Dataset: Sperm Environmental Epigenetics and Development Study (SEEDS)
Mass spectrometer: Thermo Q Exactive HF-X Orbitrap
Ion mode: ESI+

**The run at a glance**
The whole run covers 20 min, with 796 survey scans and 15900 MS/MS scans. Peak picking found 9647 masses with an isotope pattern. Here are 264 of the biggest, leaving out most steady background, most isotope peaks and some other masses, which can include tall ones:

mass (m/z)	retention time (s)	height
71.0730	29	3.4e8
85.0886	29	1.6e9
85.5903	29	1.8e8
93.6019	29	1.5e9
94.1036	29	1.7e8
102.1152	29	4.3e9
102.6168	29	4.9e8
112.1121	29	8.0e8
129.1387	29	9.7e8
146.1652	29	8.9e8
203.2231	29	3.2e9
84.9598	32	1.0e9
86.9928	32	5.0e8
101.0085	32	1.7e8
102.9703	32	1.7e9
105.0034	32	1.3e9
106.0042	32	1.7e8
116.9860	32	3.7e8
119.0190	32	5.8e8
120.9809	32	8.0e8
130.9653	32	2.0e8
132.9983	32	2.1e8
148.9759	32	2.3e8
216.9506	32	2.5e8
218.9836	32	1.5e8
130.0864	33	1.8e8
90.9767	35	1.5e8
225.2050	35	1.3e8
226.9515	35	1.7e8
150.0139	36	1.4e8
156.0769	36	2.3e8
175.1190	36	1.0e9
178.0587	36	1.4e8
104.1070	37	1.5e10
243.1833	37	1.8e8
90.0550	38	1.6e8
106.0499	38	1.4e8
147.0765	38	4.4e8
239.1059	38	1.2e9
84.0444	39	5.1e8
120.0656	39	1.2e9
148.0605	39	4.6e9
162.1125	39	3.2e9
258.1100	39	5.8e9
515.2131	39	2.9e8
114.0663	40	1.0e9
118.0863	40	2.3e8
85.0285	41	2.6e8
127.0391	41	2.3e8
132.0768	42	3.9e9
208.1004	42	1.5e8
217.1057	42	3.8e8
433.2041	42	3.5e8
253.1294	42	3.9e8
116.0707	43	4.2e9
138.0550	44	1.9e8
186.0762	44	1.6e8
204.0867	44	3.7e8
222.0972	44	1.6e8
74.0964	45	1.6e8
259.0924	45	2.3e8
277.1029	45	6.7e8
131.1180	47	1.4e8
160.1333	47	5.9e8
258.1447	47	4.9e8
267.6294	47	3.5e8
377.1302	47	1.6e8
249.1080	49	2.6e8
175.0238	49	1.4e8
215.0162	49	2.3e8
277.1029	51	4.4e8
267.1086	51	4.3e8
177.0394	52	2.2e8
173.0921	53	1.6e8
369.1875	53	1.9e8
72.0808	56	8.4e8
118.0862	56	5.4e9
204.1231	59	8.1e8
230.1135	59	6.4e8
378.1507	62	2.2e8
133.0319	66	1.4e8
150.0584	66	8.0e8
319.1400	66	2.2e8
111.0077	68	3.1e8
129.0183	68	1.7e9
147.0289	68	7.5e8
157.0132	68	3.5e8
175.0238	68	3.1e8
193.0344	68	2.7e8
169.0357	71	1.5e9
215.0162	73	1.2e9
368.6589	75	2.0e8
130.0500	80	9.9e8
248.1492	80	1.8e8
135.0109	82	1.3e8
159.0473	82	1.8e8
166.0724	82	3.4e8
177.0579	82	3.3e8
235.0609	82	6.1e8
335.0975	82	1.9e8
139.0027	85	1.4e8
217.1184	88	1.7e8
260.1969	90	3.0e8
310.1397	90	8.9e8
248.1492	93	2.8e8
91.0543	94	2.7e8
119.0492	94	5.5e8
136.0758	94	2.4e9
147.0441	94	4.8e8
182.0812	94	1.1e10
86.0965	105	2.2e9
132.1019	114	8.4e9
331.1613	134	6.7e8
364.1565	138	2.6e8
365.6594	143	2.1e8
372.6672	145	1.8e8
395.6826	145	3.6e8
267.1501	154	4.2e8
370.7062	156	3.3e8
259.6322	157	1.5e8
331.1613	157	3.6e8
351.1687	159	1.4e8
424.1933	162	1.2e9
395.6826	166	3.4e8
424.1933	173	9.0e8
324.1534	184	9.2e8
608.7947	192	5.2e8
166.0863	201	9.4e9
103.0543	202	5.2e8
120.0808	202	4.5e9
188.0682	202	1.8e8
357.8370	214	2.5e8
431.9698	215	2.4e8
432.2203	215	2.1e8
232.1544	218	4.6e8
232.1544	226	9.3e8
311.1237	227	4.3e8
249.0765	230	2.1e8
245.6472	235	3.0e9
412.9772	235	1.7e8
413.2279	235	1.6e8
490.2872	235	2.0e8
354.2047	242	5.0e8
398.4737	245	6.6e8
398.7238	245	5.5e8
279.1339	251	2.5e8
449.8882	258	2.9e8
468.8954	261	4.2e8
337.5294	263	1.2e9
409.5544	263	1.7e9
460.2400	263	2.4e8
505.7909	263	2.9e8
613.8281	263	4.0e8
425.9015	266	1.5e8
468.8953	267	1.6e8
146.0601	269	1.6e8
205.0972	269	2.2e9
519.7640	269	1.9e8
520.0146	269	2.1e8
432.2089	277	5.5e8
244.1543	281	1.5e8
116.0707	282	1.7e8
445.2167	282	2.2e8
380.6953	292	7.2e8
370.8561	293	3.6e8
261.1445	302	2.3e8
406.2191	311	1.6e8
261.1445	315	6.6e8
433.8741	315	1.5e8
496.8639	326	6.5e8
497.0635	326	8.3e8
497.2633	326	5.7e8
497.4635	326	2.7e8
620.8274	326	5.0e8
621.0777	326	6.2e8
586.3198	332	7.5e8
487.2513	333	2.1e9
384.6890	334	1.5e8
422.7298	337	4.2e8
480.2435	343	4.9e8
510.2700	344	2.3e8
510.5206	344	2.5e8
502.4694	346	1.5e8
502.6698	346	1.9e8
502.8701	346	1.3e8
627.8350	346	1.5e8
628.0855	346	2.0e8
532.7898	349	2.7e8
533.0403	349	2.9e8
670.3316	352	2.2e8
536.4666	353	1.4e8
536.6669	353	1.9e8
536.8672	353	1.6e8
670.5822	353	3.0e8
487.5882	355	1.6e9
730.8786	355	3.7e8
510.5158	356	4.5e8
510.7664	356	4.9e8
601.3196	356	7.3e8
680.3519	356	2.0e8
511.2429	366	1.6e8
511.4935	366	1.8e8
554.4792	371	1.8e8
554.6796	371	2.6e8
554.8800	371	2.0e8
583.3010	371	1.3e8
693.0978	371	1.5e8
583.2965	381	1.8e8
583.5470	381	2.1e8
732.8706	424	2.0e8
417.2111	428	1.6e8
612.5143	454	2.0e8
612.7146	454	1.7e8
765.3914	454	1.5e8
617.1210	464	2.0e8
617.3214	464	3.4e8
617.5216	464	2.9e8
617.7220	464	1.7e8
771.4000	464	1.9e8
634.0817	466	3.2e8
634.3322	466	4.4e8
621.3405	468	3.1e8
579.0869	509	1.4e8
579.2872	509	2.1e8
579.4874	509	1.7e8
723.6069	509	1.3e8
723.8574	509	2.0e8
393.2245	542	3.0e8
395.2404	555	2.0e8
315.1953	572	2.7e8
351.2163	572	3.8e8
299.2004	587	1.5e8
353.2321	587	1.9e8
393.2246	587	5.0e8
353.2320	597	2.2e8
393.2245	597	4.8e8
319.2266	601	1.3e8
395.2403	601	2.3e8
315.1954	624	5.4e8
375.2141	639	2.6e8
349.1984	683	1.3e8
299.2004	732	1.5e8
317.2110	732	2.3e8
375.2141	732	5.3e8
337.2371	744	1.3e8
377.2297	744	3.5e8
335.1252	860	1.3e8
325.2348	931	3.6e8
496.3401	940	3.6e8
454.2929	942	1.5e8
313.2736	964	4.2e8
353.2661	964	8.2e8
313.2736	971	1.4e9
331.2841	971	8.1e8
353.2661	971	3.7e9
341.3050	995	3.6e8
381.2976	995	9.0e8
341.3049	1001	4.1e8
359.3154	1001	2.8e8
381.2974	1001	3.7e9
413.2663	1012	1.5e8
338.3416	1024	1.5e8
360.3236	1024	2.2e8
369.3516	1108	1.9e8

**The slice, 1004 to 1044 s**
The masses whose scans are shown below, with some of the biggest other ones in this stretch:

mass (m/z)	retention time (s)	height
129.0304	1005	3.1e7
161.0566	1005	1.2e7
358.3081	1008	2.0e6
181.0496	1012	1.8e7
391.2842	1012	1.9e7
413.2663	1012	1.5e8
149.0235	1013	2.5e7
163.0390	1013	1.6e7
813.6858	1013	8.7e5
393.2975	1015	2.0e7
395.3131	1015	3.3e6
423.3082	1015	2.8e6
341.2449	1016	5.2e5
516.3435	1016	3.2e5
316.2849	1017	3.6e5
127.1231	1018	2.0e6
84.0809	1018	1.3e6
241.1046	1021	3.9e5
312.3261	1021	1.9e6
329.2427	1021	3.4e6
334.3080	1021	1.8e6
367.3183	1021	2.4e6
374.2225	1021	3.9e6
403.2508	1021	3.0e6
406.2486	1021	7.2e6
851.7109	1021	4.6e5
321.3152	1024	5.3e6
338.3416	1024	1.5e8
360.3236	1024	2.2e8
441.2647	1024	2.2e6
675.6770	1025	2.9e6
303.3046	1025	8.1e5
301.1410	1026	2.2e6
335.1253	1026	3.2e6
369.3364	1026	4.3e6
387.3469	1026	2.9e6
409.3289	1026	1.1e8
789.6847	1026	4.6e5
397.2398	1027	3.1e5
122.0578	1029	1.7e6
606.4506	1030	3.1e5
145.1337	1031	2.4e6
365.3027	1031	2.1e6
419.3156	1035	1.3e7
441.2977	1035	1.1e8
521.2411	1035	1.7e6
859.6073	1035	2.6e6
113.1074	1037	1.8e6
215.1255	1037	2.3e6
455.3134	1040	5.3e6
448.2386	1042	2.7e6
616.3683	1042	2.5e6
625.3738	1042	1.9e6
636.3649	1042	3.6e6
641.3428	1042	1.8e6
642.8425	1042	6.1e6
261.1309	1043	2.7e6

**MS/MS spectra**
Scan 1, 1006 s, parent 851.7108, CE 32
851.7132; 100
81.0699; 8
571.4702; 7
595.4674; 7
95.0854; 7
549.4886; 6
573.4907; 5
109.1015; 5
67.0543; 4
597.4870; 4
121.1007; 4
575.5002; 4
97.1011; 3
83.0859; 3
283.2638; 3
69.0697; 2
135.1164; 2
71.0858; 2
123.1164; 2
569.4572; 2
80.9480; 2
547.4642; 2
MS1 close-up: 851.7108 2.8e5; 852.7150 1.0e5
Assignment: Ion C53H96NaO6+, likely [M+Na]+ of C53H96O6; structure open. Likely class: Glycerolipids.
Peak formulas, by exact mass: 67.0543 C5H7+ | 69.0697 C5H9+ | 71.0858 C5H11+ | 81.0699 C6H9+ | 83.0859 C6H11+ | 95.0854 C7H11+ | 97.1011 C7H13+ | 109.1015 C8H13+ | 121.1007 C9H13+ | 123.1164 C9H15+ | 135.1164 C10H15+ | 283.2638 C18H35O2+ | 549.4886 C35H65O4+ | 569.4572 C37H61O4+ | 571.4702 C35H64NaO4+ | 575.5002 C35H68NaO4+ | 851.7132 precursor

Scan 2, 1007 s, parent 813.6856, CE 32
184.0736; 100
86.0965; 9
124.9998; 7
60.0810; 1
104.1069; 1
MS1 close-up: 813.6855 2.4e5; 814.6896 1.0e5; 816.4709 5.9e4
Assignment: Fragments are those of a sphingomyelin. Mass fits SM 42:2;O2, C47H93N2O6P, as [M+H]+. Sum composition; the individual chains are not resolved.
Peak formulas, by exact mass: 86.0965 C5H12N+ | 124.9998 C2H6O4P+ | 184.0736 C5H15NO4P+

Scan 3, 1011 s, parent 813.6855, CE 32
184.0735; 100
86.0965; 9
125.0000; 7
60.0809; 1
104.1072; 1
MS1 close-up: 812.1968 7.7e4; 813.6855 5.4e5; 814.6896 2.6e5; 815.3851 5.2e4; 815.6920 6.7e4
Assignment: Level 3: SM 42:2;O2 | C47H93N2O6P | [M+H]+. Sum composition; the individual chains are not resolved.
Peak formulas, by exact mass: 86.0965 C5H12N+ | 125.0000 C2H6O4P+ | 184.0735 C5H15NO4P+

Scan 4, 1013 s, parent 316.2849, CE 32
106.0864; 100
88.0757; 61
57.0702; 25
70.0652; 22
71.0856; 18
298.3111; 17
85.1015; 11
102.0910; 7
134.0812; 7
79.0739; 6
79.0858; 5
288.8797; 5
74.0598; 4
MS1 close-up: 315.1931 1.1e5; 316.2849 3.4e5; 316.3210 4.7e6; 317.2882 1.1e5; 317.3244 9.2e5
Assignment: The ion is C18H38NO3+.
Peak formulas, by exact mass: 57.0702 C4H9+ | 70.0652 C4H8N+ | 71.0856 C5H11+ | 74.0598 C3H8NO+ | 85.1015 C6H13+ | 88.0757 C4H10NO+ | 102.0910 C5H12NO+ | 106.0864 C4H12NO2+ | 134.0812 C5H12NO3+
Candidates for C18H37NO3 [M+H]+, with the chance of each: N,N-bis(2-hydroxyethyl)tetradecanamide, CCCCCCCCCCCCCC(=O)N(CCO)CCO, p=25% | not listed, p=75%

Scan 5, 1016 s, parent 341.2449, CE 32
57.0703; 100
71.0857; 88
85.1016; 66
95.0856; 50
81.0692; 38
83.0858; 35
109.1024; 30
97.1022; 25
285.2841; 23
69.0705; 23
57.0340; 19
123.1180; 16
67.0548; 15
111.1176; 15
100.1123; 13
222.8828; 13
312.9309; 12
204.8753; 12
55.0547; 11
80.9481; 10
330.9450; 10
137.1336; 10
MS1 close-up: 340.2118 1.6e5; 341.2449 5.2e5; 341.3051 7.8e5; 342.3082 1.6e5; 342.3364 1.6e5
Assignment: The ion is C21H34NaO2+. This ion alone may not settle the call.
Peak formulas, by exact mass: 55.0547 C4H7+ | 57.0340 C3H5O+ | 57.0703 C4H9+ | 67.0548 C5H7+ | 69.0705 C5H9+ | 71.0857 C5H11+ | 81.0692 C6H9+ | 83.0858 C6H11+ | 85.1016 C6H13+ | 95.0856 C7H11+ | 97.1022 C7H13+ | 111.1176 C8H15+

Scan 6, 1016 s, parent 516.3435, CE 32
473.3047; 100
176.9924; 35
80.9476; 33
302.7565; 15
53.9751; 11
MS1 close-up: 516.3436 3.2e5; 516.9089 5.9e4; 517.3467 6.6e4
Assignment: The ion is C25H52NNaO6P+. This ion alone may not settle the call.

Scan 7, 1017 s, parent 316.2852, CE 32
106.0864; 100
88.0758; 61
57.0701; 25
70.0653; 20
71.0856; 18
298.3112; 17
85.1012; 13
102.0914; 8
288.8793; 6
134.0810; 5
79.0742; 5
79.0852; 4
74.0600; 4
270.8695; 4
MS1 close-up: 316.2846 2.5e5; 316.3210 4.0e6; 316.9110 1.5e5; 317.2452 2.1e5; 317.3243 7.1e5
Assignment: The ion is C18H38NO3+.
Peak formulas, by exact mass: 57.0701 C4H9+ | 70.0653 C4H8N+ | 71.0856 C5H11+ | 85.1012 C6H13+ | 88.0758 C4H10NO+ | 102.0914 C5H12NO+ | 106.0864 C4H12NO2+ | 134.0810 C5H12NO3+
Candidates for C18H37NO3 [M+H]+, with the chance of each: N,N-bis(2-hydroxyethyl)tetradecanamide, CCCCCCCCCCCCCC(=O)N(CCO)CCO, p=25% | not listed, p=75%

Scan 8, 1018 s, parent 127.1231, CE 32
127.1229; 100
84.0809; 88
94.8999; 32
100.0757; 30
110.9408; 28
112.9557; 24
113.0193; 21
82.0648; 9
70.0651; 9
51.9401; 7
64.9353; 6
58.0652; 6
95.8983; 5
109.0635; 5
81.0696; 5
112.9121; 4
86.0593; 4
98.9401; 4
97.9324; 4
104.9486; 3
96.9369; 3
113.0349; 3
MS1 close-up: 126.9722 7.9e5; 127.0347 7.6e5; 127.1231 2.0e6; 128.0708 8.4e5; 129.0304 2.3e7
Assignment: The ion is C7H15N2+. This ion alone may not settle the call. The spectrum may be mixed.

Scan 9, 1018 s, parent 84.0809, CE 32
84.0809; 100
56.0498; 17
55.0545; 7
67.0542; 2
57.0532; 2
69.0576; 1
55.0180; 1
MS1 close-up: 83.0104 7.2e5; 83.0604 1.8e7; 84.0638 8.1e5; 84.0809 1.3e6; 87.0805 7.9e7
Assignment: The ion is C5H10N+.
Peak formulas, by exact mass: 55.0545 C4H7+ | 56.0498 C3H6N+ | 67.0542 C5H7+ | 84.0809 precursor
Candidates, with the chance of each: Prolinol, OCC1CCCN1 as [M+H-H2O]+, p=7% | piperidin-3-ol, OC1CCCNC1 as [M+H-H2O]+, p=7% | Tetrahydropyridine, C1=CNCCC1 as [M+H]+, p=5% | not listed, p=81%

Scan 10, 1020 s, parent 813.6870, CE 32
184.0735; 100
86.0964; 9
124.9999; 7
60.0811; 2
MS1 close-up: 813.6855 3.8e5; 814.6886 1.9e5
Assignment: [M+H]+ of SM 42:2;O2, C47H93N2O6P.
Peak formulas, by exact mass: 86.0964 C5H12N+ | 124.9999 C2H6O4P+ | 184.0735 C5H15NO4P+

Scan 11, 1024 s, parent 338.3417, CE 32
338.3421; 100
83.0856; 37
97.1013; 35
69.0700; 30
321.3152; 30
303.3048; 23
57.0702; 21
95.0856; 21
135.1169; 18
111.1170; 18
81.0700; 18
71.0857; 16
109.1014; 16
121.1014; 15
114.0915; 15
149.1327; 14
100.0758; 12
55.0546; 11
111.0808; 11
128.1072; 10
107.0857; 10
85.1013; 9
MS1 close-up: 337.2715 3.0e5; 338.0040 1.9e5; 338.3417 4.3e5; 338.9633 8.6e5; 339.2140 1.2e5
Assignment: The ion is C22H44NO+. Likely class: Fatty Acyls. May be an in-source fragment.
Peak formulas, by exact mass: 55.0546 C4H7+ | 57.0702 C4H9+ | 69.0700 C5H9+ | 71.0857 C5H11+ | 81.0700 C6H9+ | 83.0856 C6H11+ | 85.1013 C6H13+ | 95.0856 C7H11+ | 97.1013 C7H13+ | 100.0758 C5H10NO+ | 107.0857 C8H11+ | 109.1014 C8H13+ | 111.0808 C7H11O+ | 111.1170 C8H15+ | 114.0915 C6H12NO+ | 121.1014 C9H13+ | 128.1072 C7H14NO+ | 135.1169 C10H15+ | 149.1327 C11H17+ | 303.3048 C22H39+ | 321.3152 C22H41O+ | 338.3421 precursor

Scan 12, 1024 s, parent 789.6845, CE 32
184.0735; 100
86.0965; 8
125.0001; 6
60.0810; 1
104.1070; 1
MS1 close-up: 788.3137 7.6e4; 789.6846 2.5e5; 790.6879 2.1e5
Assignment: [M+H]+ of SM 40:0;O2, C45H93N2O6P (rule-based lipid annotation).
Peak formulas, by exact mass: 86.0965 C5H12N+ | 125.0001 C2H6O4P+ | 184.0735 C5H15NO4P+

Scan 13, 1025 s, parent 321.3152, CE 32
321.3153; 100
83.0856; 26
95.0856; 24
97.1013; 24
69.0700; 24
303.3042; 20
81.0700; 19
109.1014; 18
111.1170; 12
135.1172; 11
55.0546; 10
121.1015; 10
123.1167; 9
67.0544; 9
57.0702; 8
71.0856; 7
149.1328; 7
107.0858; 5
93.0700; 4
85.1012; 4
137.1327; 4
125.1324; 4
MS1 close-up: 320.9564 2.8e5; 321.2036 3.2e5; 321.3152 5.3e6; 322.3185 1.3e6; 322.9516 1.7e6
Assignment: Elutes with scan 11, and together they fit one molecule, C22H43NO, as [M+H]+ there and [M+H-NH3]+ here. So this ion is probably C22H41O+.
Peak formulas, by exact mass: 55.0546 C4H7+ | 57.0702 C4H9+ | 67.0544 C5H7+ | 69.0700 C5H9+ | 71.0856 C5H11+ | 81.0700 C6H9+ | 83.0856 C6H11+ | 85.1012 C6H13+ | 93.0700 C7H9+ | 95.0856 C7H11+ | 97.1013 C7H13+ | 107.0858 C8H11+ | 109.1014 C8H13+ | 111.1170 C8H15+ | 121.1015 C9H13+ | 123.1167 C9H15+ | 125.1324 C9H17+ | 135.1172 C10H15+ | 137.1327 C10H17+ | 149.1328 C11H17+ | 303.3042 C22H39+ | 321.3153 precursor

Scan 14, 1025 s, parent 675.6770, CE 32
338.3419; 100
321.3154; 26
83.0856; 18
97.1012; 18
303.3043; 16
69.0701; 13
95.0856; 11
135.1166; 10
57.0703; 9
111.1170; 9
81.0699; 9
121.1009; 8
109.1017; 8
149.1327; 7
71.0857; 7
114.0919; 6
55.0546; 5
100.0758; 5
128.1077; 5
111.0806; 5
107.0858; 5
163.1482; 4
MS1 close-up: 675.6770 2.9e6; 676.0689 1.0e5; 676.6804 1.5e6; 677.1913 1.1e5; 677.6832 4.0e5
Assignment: The ion is C44H87N2O2+. Likely class: Fatty Acyls.
Peak formulas, by exact mass: 55.0546 C4H7+ | 57.0703 C4H9+ | 69.0701 C5H9+ | 71.0857 C5H11+ | 81.0699 C6H9+ | 83.0856 C6H11+ | 95.0856 C7H11+ | 97.1012 C7H13+ | 100.0758 C5H10NO+ | 107.0858 C8H11+ | 109.1017 C8H13+ | 111.0806 C7H11O+ | 111.1170 C8H15+ | 114.0919 C6H12NO+ | 121.1009 C9H13+ | 128.1077 C7H14NO+ | 135.1166 C10H15+ | 149.1327 C11H17+ | 163.1482 C12H19+ | 303.3043 C22H39+ | 321.3154 C22H41O+ | 338.3419 C22H44NO+

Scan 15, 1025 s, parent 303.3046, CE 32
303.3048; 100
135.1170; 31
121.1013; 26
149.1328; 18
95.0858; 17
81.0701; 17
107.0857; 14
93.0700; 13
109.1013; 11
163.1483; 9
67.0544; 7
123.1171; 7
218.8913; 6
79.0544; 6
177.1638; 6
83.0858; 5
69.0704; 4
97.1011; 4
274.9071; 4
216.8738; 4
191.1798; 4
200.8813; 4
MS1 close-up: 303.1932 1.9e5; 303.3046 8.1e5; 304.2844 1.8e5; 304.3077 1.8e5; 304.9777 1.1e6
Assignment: The ion is C22H39+. May be an in-source fragment.
Peak formulas, by exact mass: 67.0544 C5H7+ | 69.0704 C5H9+ | 79.0544 C6H7+ | 81.0701 C6H9+ | 83.0858 C6H11+ | 93.0700 C7H9+ | 95.0858 C7H11+ | 97.1011 C7H13+ | 107.0857 C8H11+ | 109.1013 C8H13+ | 121.1013 C9H13+ | 123.1171 C9H15+ | 135.1170 C10H15+ | 149.1328 C11H17+ | 163.1483 C12H19+ | 177.1638 C13H21+ | 191.1798 C14H23+ | 303.3048 precursor

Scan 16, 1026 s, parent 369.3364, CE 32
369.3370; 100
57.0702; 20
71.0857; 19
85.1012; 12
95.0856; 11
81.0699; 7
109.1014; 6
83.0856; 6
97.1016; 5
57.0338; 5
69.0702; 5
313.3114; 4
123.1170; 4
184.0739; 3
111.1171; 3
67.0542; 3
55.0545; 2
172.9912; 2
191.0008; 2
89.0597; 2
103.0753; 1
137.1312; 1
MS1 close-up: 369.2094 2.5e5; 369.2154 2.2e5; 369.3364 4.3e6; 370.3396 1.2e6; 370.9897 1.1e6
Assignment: The ion is C23H45O3+.
Peak formulas, by exact mass: 55.0545 C4H7+ | 57.0338 C3H5O+ | 57.0702 C4H9+ | 67.0542 C5H7+ | 69.0702 C5H9+ | 71.0857 C5H11+ | 81.0699 C6H9+ | 83.0856 C6H11+ | 85.1012 C6H13+ | 95.0856 C7H11+ | 97.1016 C7H13+ | 103.0753 C5H11O2+ | 109.1014 C8H13+ | 111.1171 C8H15+ | 123.1170 C9H15+ | 313.3114 C20H41O2+ | 369.3370 precursor

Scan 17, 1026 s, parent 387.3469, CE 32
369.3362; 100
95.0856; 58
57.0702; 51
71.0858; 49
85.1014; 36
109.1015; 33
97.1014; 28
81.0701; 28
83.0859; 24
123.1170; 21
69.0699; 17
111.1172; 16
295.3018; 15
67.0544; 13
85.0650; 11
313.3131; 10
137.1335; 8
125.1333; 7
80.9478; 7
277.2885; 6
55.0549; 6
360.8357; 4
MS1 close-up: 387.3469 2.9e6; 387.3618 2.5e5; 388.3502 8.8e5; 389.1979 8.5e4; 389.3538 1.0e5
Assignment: Tentatively the lipid MG 20:0 (C23H46O4, [M+H]+).
Peak formulas, by exact mass: 55.0549 C4H7+ | 57.0702 C4H9+ | 67.0544 C5H7+ | 69.0699 C5H9+ | 71.0858 C5H11+ | 81.0701 C6H9+ | 83.0859 C6H11+ | 85.0650 C5H9O+ | 85.1014 C6H13+ | 95.0856 C7H11+ | 97.1014 C7H13+ | 109.1015 C8H13+ | 111.1172 C8H15+ | 123.1170 C9H15+ | 125.1333 C9H17+ | 137.1335 C10H17+ | 277.2885 C20H37+ | 369.3362 C23H45O3+

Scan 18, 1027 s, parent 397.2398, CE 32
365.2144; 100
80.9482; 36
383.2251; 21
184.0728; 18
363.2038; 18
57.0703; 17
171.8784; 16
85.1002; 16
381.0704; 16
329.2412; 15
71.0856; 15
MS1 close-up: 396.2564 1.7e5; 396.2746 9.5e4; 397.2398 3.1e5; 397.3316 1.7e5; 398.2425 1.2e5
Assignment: Neutral losses: CH4O to 365.2144. Low-mass fragments fit 71.0856 C5H11+, 57.0703 C4H9+. Formula: undetermined. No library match.

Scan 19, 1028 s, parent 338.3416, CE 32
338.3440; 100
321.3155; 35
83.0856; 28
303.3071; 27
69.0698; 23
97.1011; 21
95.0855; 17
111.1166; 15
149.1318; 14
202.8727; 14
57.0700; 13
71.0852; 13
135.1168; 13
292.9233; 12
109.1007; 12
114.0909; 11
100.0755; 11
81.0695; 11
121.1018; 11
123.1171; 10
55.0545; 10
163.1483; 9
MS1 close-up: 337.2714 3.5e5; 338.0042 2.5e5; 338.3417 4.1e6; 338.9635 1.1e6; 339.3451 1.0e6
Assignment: The ion is C22H44NO+. May be an in-source fragment.
Peak formulas, by exact mass: 55.0545 C4H7+ | 57.0700 C4H9+ | 69.0698 C5H9+ | 71.0852 C5H11+ | 81.0695 C6H9+ | 83.0856 C6H11+ | 95.0855 C7H11+ | 97.1011 C7H13+ | 100.0755 C5H10NO+ | 109.1007 C8H13+ | 111.1166 C8H15+ | 114.0909 C6H12NO+ | 121.1018 C9H13+ | 123.1171 C9H15+ | 135.1168 C10H15+ | 149.1318 C11H17+ | 163.1483 C12H19+ | 321.3155 C22H41O+ | 338.3440 precursor

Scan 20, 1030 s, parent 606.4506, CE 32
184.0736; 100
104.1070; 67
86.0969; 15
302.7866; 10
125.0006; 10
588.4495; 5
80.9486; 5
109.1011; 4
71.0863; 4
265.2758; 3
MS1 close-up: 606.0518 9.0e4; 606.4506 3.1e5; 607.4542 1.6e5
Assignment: lysophosphatidylcholine; LPC 24:1; C32H64NO7P; [M+H]+.
Peak formulas, by exact mass: 71.0863 C5H11+ | 86.0969 C5H12N+ | 104.1070 C5H14NO+ | 109.1011 C8H13+ | 125.0006 C2H6O4P+ | 184.0736 C5H15NO4P+

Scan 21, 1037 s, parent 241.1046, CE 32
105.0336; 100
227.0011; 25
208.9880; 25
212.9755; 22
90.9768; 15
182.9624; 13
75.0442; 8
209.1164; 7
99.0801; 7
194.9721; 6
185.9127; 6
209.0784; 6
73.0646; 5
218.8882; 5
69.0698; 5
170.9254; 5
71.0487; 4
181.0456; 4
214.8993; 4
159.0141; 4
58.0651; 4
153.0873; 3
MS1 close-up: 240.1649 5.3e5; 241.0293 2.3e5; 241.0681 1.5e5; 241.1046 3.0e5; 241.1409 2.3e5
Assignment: Low-mass fragments fit 75.0442 C3H7O2+, 73.0646 C4H9O+. Formula: undetermined. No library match. The spectrum may be mixed.

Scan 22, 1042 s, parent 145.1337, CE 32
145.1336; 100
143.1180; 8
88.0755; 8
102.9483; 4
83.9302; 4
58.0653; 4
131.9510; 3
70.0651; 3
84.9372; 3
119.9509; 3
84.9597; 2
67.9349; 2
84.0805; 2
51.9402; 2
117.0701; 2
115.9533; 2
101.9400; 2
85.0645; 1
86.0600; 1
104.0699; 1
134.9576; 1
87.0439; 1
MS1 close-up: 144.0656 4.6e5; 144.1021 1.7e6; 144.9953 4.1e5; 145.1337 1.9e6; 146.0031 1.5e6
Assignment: The ion is C7H17N2O+.

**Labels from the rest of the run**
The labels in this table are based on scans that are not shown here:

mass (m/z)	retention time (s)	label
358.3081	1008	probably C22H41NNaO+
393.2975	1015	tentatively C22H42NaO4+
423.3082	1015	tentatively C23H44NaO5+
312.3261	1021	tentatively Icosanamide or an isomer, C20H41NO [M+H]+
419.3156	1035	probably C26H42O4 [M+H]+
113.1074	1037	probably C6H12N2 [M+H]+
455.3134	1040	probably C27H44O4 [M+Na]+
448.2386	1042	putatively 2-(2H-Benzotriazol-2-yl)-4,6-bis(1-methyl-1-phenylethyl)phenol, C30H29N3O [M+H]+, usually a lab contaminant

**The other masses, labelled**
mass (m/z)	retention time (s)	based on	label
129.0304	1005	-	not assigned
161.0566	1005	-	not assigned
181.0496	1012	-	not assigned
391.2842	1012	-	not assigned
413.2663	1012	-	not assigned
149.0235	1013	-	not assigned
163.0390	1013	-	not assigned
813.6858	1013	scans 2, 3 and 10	SM 42:2;O2, C47H93N2O6P [M+H]+
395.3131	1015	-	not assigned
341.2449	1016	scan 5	probably C21H34NaO2+
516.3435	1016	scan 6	probably C25H52NNaO6P+
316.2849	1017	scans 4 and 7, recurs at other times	C18H38NO3+ (perhaps background, or a peak's tail)
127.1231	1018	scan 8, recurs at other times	probably C7H15N2+ (the spectrum may be mixed) (perhaps background, or a peak's tail)
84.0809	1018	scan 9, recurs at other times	C5H10N+ (perhaps background, or a peak's tail)
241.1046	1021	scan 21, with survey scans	probably an isotope peak of 239.1060
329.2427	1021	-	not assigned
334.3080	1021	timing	probably [M+Na]+ of the molecule that gives 312.3261 (tentatively Icosanamide or an isomer)
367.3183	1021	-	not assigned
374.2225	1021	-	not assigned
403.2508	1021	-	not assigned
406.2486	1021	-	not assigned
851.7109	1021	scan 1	probably C53H96O6 [M+Na]+
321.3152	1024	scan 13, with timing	probably [M+H-NH3]+ of the molecule that gives 338.3416 (C22H43NO)
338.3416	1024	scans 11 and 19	C22H44NO+, which with 360.3236 and 321.3152 fits [M+H]+ of C22H43NO
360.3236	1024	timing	probably [M+Na]+ of the molecule that gives 338.3416 (C22H43NO)
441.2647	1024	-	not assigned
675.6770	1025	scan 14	C44H87N2O2+
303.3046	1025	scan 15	C22H39+
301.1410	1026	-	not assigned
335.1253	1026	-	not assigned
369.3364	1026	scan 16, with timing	probably [M+H-H2O]+ of the molecule that gives 387.3469 (tentatively MG 20:0)
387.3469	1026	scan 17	tentatively MG 20:0, C23H46O4 [M+H]+
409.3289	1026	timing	probably [M+Na]+ of the molecule that gives 387.3469 (tentatively MG 20:0)
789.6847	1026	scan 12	SM 40:0;O2, C45H93N2O6P [M+H]+
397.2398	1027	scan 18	not assigned
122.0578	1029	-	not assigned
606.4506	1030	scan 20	LPC 24:1, C32H64NO7P [M+H]+
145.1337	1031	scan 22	probably C7H17N2O+
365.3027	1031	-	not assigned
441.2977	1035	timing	probably [M+Na]+ of the molecule that gives 419.3156 (C26H42O4)
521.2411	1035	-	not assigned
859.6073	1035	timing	probably [2M+Na]+ of the molecule that gives 419.3156 (C26H42O4)
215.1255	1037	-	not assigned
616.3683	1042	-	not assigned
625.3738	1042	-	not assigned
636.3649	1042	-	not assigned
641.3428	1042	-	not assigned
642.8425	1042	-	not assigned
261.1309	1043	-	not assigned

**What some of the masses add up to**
- At 1021 s, 2 masses probably come from one molecule, tentatively Icosanamide or an isomer (C20H41NO): 312.3261 [M+H]+ and 334.3080 [M+Na]+.
- At 1024 s, 3 masses probably come from one molecule, C22H43NO: 338.3416 [M+H]+, 360.3236 [M+Na]+ and 321.3152 [M+H-NH3]+.
- At 1026 s, 3 masses probably come from one molecule, tentatively MG 20:0 (C23H46O4): 387.3469 [M+H]+, 409.3289 [M+Na]+ and 369.3364 [M+H-H2O]+.
- At 1035 s, 3 masses probably come from one molecule, C26H42O4: 419.3156 [M+H]+, 441.2977 [M+Na]+ and 859.6073 [2M+Na]+.